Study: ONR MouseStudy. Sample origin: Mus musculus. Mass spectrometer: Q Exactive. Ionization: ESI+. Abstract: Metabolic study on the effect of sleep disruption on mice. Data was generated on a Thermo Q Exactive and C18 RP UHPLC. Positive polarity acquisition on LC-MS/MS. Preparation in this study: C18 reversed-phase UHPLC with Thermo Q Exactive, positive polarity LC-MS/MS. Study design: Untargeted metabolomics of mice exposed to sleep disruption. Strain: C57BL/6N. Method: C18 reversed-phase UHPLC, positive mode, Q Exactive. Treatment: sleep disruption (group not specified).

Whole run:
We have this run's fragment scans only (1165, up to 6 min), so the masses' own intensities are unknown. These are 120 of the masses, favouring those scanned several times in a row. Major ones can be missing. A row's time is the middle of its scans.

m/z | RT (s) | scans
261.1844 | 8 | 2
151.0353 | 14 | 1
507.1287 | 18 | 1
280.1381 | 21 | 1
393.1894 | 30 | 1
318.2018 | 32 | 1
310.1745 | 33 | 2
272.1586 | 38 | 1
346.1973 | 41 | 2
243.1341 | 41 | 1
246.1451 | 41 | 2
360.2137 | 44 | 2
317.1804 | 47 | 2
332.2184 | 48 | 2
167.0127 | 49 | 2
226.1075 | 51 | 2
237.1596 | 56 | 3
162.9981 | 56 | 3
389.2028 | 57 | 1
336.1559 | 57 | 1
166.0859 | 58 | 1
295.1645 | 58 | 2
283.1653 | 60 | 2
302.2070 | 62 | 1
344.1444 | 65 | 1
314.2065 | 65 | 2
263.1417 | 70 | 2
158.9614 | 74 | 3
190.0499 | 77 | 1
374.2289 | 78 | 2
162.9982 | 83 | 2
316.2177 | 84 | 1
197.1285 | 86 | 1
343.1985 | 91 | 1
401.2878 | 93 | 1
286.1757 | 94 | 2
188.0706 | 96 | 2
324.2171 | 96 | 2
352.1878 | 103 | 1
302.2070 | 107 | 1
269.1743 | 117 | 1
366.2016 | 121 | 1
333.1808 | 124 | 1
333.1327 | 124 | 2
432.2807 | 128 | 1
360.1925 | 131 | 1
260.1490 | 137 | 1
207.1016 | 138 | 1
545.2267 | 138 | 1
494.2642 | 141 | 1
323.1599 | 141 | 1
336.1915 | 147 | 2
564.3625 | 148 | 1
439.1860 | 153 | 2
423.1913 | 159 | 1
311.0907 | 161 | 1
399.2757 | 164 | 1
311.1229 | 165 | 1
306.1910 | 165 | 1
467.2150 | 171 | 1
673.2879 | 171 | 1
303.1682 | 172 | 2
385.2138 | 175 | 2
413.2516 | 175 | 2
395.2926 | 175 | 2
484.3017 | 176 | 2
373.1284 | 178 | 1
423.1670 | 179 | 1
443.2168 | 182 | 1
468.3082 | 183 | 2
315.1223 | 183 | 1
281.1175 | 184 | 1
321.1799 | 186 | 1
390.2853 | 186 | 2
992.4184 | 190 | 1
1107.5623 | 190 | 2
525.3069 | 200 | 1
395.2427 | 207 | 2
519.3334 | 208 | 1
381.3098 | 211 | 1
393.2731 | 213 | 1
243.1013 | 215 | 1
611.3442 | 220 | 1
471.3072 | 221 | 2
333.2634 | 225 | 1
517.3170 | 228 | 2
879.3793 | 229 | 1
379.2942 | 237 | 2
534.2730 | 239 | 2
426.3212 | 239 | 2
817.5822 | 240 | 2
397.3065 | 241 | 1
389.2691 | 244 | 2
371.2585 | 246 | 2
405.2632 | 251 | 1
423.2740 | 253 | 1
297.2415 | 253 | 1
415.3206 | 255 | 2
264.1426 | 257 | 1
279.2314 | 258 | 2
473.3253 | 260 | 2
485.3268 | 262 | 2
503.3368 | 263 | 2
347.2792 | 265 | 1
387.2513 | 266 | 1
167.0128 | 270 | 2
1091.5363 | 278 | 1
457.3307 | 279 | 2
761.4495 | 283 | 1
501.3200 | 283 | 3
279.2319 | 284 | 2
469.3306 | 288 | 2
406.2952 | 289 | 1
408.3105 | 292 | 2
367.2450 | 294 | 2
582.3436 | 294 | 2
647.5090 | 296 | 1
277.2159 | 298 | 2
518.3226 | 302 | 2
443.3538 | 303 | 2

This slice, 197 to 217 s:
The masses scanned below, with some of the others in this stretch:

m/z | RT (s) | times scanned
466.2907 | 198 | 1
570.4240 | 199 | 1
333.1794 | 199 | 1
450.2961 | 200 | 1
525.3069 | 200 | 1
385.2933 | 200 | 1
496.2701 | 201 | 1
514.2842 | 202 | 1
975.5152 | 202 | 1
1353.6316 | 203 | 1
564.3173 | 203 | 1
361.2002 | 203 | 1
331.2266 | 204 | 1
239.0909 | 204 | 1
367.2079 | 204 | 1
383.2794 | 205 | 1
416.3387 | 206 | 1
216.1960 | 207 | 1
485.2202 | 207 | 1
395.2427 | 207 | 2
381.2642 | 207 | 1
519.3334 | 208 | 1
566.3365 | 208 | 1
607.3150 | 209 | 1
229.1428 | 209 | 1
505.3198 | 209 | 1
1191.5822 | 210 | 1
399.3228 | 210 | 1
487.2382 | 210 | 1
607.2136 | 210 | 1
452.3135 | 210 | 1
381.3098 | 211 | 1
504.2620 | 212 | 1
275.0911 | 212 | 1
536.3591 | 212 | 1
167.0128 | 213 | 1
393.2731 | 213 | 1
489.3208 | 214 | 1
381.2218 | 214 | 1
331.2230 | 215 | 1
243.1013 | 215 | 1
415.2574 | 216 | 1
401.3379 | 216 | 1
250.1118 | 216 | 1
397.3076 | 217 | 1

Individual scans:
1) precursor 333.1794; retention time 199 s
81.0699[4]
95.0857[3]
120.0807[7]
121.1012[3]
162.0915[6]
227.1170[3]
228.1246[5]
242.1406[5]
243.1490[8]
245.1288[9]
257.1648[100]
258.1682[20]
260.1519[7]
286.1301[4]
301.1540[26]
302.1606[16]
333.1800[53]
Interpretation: C18H25N2O4+; most likely C18H24N2O4 as [M+H]+. No structure assigned.
Fragment ions: 81.0699 C6H9+; 120.0807 C8H10N+; 162.0915 C10H12NO+; 243.1490 C15H19N2O+; 245.1288 C14H17N2O2+; 257.1648 C16H21N2O+; 301.1540 C17H21N2O3+; 333.1800 C18H25N2O4+ precursor

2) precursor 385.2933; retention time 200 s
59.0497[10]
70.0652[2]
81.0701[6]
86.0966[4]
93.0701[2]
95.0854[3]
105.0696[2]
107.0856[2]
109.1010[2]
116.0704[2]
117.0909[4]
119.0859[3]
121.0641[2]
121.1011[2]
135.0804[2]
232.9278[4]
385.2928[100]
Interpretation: Small ions: 135.0804 C9H11O+, 121.1011 C9H13+, 119.0859 C9H11+, 117.0909 C6H13O2+, 116.0704 C5H10NO2+, 109.1010 C8H13+, 107.0856 C8H11+, 105.0696 C8H9+, 95.0854 C7H11+, 93.0701 C7H9+, 86.0966 C5H12N+, 81.0701 C6H9+, 70.0652 C4H8N+, 59.0497 C3H7O+. Possible markers: 86.0966 (leucine or isoleucine immonium). No formula scored well. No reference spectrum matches.

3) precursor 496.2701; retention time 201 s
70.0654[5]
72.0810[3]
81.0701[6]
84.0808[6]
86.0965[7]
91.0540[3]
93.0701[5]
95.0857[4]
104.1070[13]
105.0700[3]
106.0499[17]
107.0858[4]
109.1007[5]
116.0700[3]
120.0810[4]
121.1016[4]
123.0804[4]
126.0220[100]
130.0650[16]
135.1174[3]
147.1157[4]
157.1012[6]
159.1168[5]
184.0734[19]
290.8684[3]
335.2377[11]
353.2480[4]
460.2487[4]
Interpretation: Composition C26H42NO6S+; not identified further. Class: Steroids and steroid derivatives. A better scan would help confirm this.
Fragment ions: 70.0654 C4H8N+; 81.0701 C6H9+; 84.0808 C5H10N+; 86.0965 C5H12N+; 93.0701 C7H9+; 104.1070 C5H14NO+; 106.0499 C3H8NO3+; 109.1007 C8H13+; 121.1016 C9H13+; 126.0220 C2H8NO3S+; 130.0650 C9H8N+; 157.1012 C12H13+; 159.1168 C12H15+; 335.2377 C24H31O+; 353.2480 C24H33O2+
Ranked candidates: CC(CCC(=O)NCCS(=O)(=O)O)C1CCC2C3CCC4CC(=O)CCC4(C)C3=CC(O)C12C as [M+H]+ (in silico) (8%); CC(CCC(=O)NCCS(=O)(=O)O)C1CCC2C3C(O)CC4CC(=O)CCC4(C)C3CC(O)C12C as [M+H-H2O]+ (7%); something else (85%)

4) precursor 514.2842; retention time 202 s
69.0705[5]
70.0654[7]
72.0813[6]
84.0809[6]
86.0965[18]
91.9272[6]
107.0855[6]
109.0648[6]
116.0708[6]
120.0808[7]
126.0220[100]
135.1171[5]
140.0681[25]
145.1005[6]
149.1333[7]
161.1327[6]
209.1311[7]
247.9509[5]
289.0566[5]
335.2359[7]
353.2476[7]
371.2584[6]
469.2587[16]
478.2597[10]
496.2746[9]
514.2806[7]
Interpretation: C26H44NO7S+; most likely C26H43NO7S as [M+H]+. No structure assigned. Class: Steroids and steroid derivatives.
Fragment ions: 69.0705 C5H9+; 70.0654 C4H8N+; 72.0813 C4H10N+; 84.0809 C5H10N+; 86.0965 C5H12N+; 107.0855 C8H11+; 109.0648 C7H9O+; 116.0708 C5H10NO2+; 120.0808 C8H10N+; 126.0220 C2H8NO3S+; 135.1171 C10H15+; 145.1005 C11H13+; 149.1333 C11H17+; 161.1327 C12H17+; 335.2359 C24H31O+; 353.2476 C24H33O2+; 371.2584 C24H35O3+; 496.2746 C26H42NO6S+; 514.2806 C26H44NO7S+ precursor
Ranked candidates for C26H43NO7S [M+H]+: CC(CCC(=O)NCCS(=O)(=O)O)C1CCC2C3C(=O)C(O)C4CC(O)CCC4(C)C3CCC12C (in silico) (6%); 7-oxo-taurodeoxycholate, CC(CCC(=O)NCCS(=O)(=O)O)C1CCC2C3C(=O)CC4CC(O)CCC4(C)C3CC(O)C12C (6%); something else (88%)

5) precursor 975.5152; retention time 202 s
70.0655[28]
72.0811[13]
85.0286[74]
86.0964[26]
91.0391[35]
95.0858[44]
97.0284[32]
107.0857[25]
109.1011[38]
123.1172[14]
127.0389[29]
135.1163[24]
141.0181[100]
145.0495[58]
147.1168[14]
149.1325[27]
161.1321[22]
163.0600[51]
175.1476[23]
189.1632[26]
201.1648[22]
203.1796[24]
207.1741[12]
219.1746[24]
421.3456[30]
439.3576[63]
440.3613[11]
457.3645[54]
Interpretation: Small ions: 161.1321 C12H17+, 149.1325 C11H17+, 147.1168 C11H15+, 135.1163 C10H15+, 127.0389 C6H7O3+, 123.1172 C9H15+, 109.1011 C8H13+, 107.0857 C8H11+, 97.0284 C5H5O2+, 95.0858 C7H11+, 91.0391 C3H7O3+, 86.0964 C5H12N+, 85.0286 C4H5O2+, 72.0811 C4H10N+, 70.0655 C4H8N+. Possible markers: 86.0964 (leucine or isoleucine immonium), 70.0655 (proline immonium). No formula scored well. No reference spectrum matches.

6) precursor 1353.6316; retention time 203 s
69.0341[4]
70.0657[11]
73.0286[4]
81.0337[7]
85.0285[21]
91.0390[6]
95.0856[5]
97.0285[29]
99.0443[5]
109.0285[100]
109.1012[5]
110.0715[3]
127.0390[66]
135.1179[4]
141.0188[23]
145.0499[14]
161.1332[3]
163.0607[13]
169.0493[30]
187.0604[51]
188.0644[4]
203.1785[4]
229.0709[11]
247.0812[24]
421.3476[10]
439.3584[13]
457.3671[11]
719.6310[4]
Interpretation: Small ions: 141.0188 C6H5O4+, 127.0390 C6H7O3+, 109.0285 C6H5O2+, 99.0443 C5H7O2+, 97.0285 C5H5O2+, 91.0390 C3H7O3+, 85.0285 C4H5O2+, 81.0337 C5H5O+, 70.0657 C4H8N+. No formula scored well. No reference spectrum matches.

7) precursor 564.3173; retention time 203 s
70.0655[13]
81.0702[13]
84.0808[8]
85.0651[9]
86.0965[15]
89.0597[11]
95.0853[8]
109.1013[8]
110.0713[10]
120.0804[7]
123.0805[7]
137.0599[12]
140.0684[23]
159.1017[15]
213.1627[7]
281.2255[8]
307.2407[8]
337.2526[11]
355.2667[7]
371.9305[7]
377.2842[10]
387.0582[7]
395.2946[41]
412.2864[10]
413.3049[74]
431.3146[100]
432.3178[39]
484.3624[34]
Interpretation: Tentative composition C27H50NO9S+.

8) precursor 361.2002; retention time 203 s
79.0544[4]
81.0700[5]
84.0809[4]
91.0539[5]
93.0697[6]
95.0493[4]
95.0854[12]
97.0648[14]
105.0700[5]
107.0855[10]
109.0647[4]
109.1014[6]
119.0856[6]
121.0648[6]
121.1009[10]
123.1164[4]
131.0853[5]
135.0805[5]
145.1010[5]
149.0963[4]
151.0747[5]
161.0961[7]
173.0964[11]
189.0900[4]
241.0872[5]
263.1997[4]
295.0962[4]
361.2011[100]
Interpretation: Small ions: 149.0963 C10H13O+, 145.1010 C11H13+, 135.0805 C9H11O+, 131.0853 C10H11+, 123.1164 C9H15+, 121.1009 C9H13+, 121.0648 C8H9O+, 119.0856 C9H11+, 109.1014 C8H13+, 109.0647 C7H9O+, 107.0855 C8H11+, 105.0700 C8H9+, 97.0648 C6H9O+, 95.0854 C7H11+, 95.0493 C6H7O+, 93.0697 C7H9+, 91.0539 C7H7+, 84.0809 C5H10N+, 81.0700 C6H9+, 79.0544 C6H7+. Possible markers: 91.0539 (benzyl or tropylium), 84.0809 (lysine or pipecolate immonium). No formula scored well. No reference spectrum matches.

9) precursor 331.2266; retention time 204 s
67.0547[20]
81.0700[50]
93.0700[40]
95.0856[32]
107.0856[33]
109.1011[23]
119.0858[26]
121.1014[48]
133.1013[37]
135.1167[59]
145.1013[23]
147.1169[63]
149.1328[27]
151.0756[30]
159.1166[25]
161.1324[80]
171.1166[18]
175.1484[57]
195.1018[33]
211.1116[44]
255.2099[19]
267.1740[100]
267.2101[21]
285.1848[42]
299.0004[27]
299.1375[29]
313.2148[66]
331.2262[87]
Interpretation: Composition C21H31O3+; not identified further.
Fragment ions: 67.0547 C5H7+; 81.0700 C6H9+; 93.0700 C7H9+; 95.0856 C7H11+; 107.0856 C8H11+; 109.1011 C8H13+; 119.0858 C9H11+; 121.1014 C9H13+; 133.1013 C10H13+; 135.1167 C10H15+; 145.1013 C11H13+; 147.1169 C11H15+; 149.1328 C11H17+; 151.0756 C9H11O2+; 159.1166 C12H15+; 161.1324 C12H17+; 171.1166 C13H15+; 175.1484 C13H19+; 195.1018 C11H15O3+; 255.2099 C19H27+; 267.1740 C19H23O+; 267.2101 C20H27+; 285.1848 C19H25O2+; 313.2148 C21H29O2+; 331.2262 C21H31O3+ precursor

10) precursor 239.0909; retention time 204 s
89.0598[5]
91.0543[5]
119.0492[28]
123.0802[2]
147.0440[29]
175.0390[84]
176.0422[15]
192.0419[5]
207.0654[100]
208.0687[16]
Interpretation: [M+H]+ of C12H14O5, probably Methyl sinapate, COC(=O)C=Cc1cc(OC)c(O)c(OC)c1. Class: Cinnamic acids and derivatives.
Fragment ions: 89.0598 C4H9O2+; 91.0543 C7H7+ benzyl/tropylium; 119.0492 C8H7O+; 147.0440 C9H7O2+ coumaroyl acylium; 175.0390 C10H7O3+; 207.0654 C11H11O4+
Ranked candidates for C12H14O5 [M+H]+: Methyl sinapate, COC(=O)C=Cc1cc(OC)c(O)c(OC)c1 (76%); methyl 5-hydroxy-4-methoxy-2-(1-methoxyethenyl)benzoate, C=C(OC)c1cc(OC)c(O)cc1C(=O)OC (7%); something else (17%)

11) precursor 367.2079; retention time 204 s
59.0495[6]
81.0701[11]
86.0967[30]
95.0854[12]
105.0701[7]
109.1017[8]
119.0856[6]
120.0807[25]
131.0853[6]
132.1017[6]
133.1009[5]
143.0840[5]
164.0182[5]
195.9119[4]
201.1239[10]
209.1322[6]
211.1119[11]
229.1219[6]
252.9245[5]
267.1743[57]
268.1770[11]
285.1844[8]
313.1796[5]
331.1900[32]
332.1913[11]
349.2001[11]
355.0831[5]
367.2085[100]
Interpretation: Small ions: 133.1009 C10H13+, 131.0853 C10H11+, 120.0807 C8H10N+, 119.0856 C9H11+, 109.1017 C8H13+, 105.0701 C8H9+, 95.0854 C7H11+, 86.0967 C5H12N+, 81.0701 C6H9+, 59.0495 C3H7O+. Possible markers: 120.0807 (phenylalanine immonium), 86.0967 (leucine or isoleucine immonium). No formula scored well. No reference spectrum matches.

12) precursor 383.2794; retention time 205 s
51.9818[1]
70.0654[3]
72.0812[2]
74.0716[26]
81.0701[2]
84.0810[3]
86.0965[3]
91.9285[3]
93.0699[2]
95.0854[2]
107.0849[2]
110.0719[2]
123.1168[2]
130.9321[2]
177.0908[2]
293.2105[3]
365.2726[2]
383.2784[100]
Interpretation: Small ions: 123.1168 C9H15+, 107.0849 C8H11+, 95.0854 C7H11+, 93.0699 C7H9+, 86.0965 C5H12N+, 84.0810 C5H10N+, 81.0701 C6H9+, 74.0716 C2H8N3+, 72.0812 C4H10N+, 70.0654 C4H8N+. Candidate ion formulas, none certain: C23H35N4O+ 0.12. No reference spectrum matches.

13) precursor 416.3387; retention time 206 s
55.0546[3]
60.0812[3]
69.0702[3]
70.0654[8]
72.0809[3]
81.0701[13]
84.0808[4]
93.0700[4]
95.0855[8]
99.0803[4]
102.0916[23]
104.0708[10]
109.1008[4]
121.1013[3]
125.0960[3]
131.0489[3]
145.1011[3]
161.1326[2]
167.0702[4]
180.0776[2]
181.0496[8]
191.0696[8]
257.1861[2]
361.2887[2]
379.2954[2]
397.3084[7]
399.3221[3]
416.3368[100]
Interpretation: Small ions: 161.1326 C12H17+, 145.1011 C11H13+, 125.0960 C8H13O+, 121.1013 C9H13+, 109.1008 C8H13+, 104.0708 C4H10NO2+, 102.0916 C5H12NO+, 99.0803 C6H11O+, 95.0855 C7H11+, 93.0700 C7H9+, 84.0808 C5H10N+, 81.0701 C6H9+, 72.0809 C4H10N+, 70.0654 C4H8N+, 69.0702 C5H9+, 60.0812 C3H10N+, 55.0546 C4H7+. Possible markers: 84.0808 (lysine or pipecolate immonium), 70.0654 (proline immonium). Candidate ion formulas, none certain: C23H46NO5+ 0.38. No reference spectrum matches.

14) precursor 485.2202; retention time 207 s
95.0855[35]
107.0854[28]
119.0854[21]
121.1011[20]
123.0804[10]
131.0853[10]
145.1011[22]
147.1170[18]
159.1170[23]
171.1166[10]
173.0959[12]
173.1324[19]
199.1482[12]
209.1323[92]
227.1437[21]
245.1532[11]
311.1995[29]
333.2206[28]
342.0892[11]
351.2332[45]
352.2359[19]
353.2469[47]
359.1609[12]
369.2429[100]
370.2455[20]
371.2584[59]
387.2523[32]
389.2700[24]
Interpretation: C24H37O8S+; most likely C24H36O8S as [M+H]+. No structure assigned. Class: Steroids and steroid derivatives. A better scan would help confirm this.
Fragment ions: 95.0855 C7H11+; 107.0854 C8H11+; 119.0854 C9H11+; 121.1011 C9H13+; 123.0804 C8H11O+; 131.0853 C10H11+; 145.1011 C11H13+; 147.1170 C11H15+; 159.1170 C12H15+; 171.1166 C13H15+; 173.0959 C12H13O+; 173.1324 C13H17+; 199.1482 C15H19+; 209.1323 C16H17+; 227.1437 C16H19O+; 245.1532 C16H21O2+; 311.1995 C21H27O2+; 387.2523 C24H35O4+; 389.2700 C24H37O4+

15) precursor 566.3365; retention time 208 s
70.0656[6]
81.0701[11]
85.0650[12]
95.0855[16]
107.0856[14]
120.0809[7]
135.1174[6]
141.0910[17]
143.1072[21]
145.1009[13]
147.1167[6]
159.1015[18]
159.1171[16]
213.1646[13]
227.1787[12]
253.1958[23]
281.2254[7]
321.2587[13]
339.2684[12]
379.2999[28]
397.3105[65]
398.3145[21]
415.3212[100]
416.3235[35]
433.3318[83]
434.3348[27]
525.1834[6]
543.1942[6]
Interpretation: Tentative composition C27H52NO9S+.

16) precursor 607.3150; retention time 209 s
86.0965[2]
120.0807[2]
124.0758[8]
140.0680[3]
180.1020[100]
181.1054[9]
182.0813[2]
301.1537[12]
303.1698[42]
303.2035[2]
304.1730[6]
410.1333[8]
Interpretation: C33H43N4O7+; most likely C33H42N4O7 as [M+H]+. No structure assigned. Class: Tetrapyrroles and derivatives.
Fragment ions: 124.0758 C7H10NO+; 180.1020 C10H14NO2+; 301.1537 C17H21N2O3+; 303.1698 C17H23N2O3+; 410.1333 C21H20N3O6+

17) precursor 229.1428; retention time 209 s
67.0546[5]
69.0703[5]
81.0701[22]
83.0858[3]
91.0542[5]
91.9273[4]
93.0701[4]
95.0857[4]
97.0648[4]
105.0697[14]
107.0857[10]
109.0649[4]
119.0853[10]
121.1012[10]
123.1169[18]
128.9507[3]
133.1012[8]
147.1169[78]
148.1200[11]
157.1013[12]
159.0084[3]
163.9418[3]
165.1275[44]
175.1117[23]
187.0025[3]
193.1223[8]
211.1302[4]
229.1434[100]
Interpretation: Probably FA 12:2;O2, C12H20O4, as [M+H]+.
Fragment ions: 67.0546 C5H7+; 69.0703 C5H9+; 81.0701 C6H9+; 83.0858 C6H11+; 91.0542 C7H7+; 93.0701 C7H9+; 95.0857 C7H11+; 97.0648 C6H9O+; 105.0697 C8H9+; 107.0857 C8H11+; 109.0649 C7H9O+; 119.0853 C9H11+; 121.1012 C9H13+; 123.1169 C9H15+; 133.1012 C10H13+; 147.1169 C11H15+; 157.1013 C12H13+; 165.1275 C11H17O+; 175.1117 C12H15O+; 193.1223 C12H17O2+; 229.1434 C12H21O4+ precursor

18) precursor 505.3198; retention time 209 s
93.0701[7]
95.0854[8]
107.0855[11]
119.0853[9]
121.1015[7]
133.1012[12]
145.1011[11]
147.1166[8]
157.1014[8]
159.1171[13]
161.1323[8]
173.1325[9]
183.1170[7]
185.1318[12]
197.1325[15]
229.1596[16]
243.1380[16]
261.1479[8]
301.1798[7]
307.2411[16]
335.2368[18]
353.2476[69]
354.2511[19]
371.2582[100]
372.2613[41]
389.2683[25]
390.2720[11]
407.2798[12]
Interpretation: Small ions: 173.1325 C13H17+, 161.1323 C12H17+, 159.1171 C12H15+, 157.1014 C12H13+, 147.1166 C11H15+, 145.1011 C11H13+, 133.1012 C10H13+, 121.1015 C9H13+, 119.0853 C9H11+, 107.0855 C8H11+, 95.0854 C7H11+, 93.0701 C7H9+. No formula scored well. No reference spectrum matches.

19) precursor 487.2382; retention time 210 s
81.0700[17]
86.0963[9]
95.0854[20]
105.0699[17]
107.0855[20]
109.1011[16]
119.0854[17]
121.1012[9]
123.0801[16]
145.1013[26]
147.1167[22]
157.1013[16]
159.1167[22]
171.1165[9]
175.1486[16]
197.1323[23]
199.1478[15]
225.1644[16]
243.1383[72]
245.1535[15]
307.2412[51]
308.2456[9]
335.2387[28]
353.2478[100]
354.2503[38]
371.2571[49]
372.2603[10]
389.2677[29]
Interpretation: C24H39O8S+; most likely C24H38O8S as [M+H]+. No structure assigned.
Fragment ions: 81.0700 C6H9+; 95.0854 C7H11+; 105.0699 C8H9+; 107.0855 C8H11+; 109.1011 C8H13+; 119.0854 C9H11+; 121.1012 C9H13+; 123.0801 C8H11O+; 145.1013 C11H13+; 147.1167 C11H15+; 157.1013 C12H13+; 159.1167 C12H15+; 171.1165 C13H15+; 175.1486 C13H19+; 197.1323 C15H17+; 199.1478 C15H19+; 225.1644 C17H21+; 243.1383 C16H19O2+; 245.1535 C16H21O2+; 307.2412 C23H31+; 335.2387 C21H35OS+; 389.2677 C24H37O4+

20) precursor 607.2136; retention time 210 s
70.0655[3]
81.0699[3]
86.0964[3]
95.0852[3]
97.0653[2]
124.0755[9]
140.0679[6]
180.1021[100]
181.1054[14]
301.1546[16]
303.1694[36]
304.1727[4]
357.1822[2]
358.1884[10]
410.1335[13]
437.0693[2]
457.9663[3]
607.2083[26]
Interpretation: Composition C31H36NaO11+; not identified further. Another ion of the same compound would help confirm this.

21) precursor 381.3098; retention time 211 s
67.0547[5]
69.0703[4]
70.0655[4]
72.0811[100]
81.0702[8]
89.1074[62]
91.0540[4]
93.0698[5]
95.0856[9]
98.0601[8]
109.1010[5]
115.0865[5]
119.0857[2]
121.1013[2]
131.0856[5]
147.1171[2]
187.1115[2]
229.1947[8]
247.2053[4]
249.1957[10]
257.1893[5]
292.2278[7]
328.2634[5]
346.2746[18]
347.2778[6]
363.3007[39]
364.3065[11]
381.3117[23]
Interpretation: C22H41N2O3+; most likely C22H40N2O3 as [M+H]+. No structure assigned.
Fragment ions: 67.0547 C5H7+; 69.0703 C5H9+; 72.0811 C4H10N+; 81.0702 C6H9+; 89.1074 C4H13N2+; 93.0698 C7H9+; 95.0856 C7H11+; 98.0601 C5H8NO+; 109.1010 C8H13+; 115.0865 C5H11N2O+; 131.0856 C10H11+; 247.2053 C17H27O+; 249.1957 C15H25N2O+; 292.2278 C18H30NO2+; 328.2634 C22H34NO+; 346.2746 C22H36NO2+; 363.3007 C22H39N2O2+; 381.3117 C22H41N2O3+ precursor
Ranked candidates for C22H40N2O3 [M+H]+: CCCCCC(O)C=CC1CCC(=O)C1CCCCC(=O)NCCCCN (in silico) (11%); something else (89%)

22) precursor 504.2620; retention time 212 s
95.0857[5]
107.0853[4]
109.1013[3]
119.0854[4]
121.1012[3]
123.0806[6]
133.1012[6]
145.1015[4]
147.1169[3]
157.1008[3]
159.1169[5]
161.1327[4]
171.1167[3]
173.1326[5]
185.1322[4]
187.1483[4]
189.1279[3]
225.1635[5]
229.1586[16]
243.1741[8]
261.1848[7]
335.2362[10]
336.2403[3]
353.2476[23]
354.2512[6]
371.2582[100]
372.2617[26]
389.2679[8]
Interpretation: Composition C24H42NO8S+; not identified further.

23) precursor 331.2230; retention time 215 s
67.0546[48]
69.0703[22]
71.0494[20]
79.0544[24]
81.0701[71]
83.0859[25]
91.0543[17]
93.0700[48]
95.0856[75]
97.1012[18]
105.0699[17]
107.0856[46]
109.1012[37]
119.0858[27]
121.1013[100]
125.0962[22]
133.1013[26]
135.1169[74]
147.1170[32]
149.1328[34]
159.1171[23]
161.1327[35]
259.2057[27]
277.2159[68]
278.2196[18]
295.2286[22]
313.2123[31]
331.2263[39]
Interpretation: Level 4: C19H32O3 | [M+Na]+.
Fragment ions: 67.0546 C5H7+; 69.0703 C5H9+; 71.0494 C4H7O+; 79.0544 C6H7+; 81.0701 C6H9+; 83.0859 C6H11+; 91.0543 C7H7+; 93.0700 C7H9+; 95.0856 C7H11+; 97.1012 C7H13+; 105.0699 C8H9+; 107.0856 C8H11+; 109.1012 C8H13+; 119.0858 C9H11+; 121.1013 C9H13+; 125.0962 C8H13O+; 133.1013 C10H13+; 135.1169 C10H15+; 147.1170 C11H15+; 149.1328 C11H17+; 159.1171 C12H15+; 161.1327 C12H17+; 259.2057 C18H27O+; 277.2159 C18H29O2+; 313.2123 C19H30NaO2+; 331.2263 C19H32NaO3+ precursor

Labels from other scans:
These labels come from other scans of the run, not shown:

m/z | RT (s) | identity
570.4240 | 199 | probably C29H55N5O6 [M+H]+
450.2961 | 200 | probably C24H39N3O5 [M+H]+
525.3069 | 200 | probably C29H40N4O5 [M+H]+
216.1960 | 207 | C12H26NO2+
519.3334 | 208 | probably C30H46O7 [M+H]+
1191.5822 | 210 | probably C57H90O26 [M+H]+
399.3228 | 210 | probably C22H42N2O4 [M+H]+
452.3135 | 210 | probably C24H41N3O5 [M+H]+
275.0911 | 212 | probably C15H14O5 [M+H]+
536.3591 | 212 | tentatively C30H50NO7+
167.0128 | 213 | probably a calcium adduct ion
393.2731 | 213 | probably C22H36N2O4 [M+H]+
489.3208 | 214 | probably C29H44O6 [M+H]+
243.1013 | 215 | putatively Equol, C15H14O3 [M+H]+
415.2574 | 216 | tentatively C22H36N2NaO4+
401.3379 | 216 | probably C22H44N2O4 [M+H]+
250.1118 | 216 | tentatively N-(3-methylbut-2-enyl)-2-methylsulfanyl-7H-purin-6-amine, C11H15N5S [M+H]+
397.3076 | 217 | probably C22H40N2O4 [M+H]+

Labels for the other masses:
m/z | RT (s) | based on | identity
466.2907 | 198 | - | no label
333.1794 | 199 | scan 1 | probably C18H24N2O4 [M+H]+
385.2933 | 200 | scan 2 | no label
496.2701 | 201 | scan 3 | probably C26H42NO6S+
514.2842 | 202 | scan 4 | probably C26H43NO7S [M+H]+
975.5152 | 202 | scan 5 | no label
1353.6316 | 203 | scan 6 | no label
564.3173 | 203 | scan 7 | tentatively C27H50NO9S+
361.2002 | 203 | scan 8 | no label
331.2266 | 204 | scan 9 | C21H31O3+
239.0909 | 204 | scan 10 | likely Methyl sinapate, C12H14O5 [M+H]+
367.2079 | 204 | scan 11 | no label
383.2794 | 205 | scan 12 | no label
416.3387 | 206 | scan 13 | no label
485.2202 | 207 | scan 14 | probably C24H36O8S [M+H]+
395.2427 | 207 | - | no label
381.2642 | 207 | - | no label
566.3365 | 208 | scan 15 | tentatively C27H52NO9S+
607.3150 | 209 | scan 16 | probably C33H42N4O7 [M+H]+
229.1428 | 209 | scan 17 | likely FA 12:2;O2, C12H20O4 [M+H]+
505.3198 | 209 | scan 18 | no label
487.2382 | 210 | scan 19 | probably C24H38O8S [M+H]+
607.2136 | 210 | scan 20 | probably C31H36NaO11+
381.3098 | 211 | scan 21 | probably C22H40N2O3 [M+H]+
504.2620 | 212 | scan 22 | probably C24H42NO8S+
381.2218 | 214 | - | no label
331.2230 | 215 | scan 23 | probably C19H32O3 [M+Na]+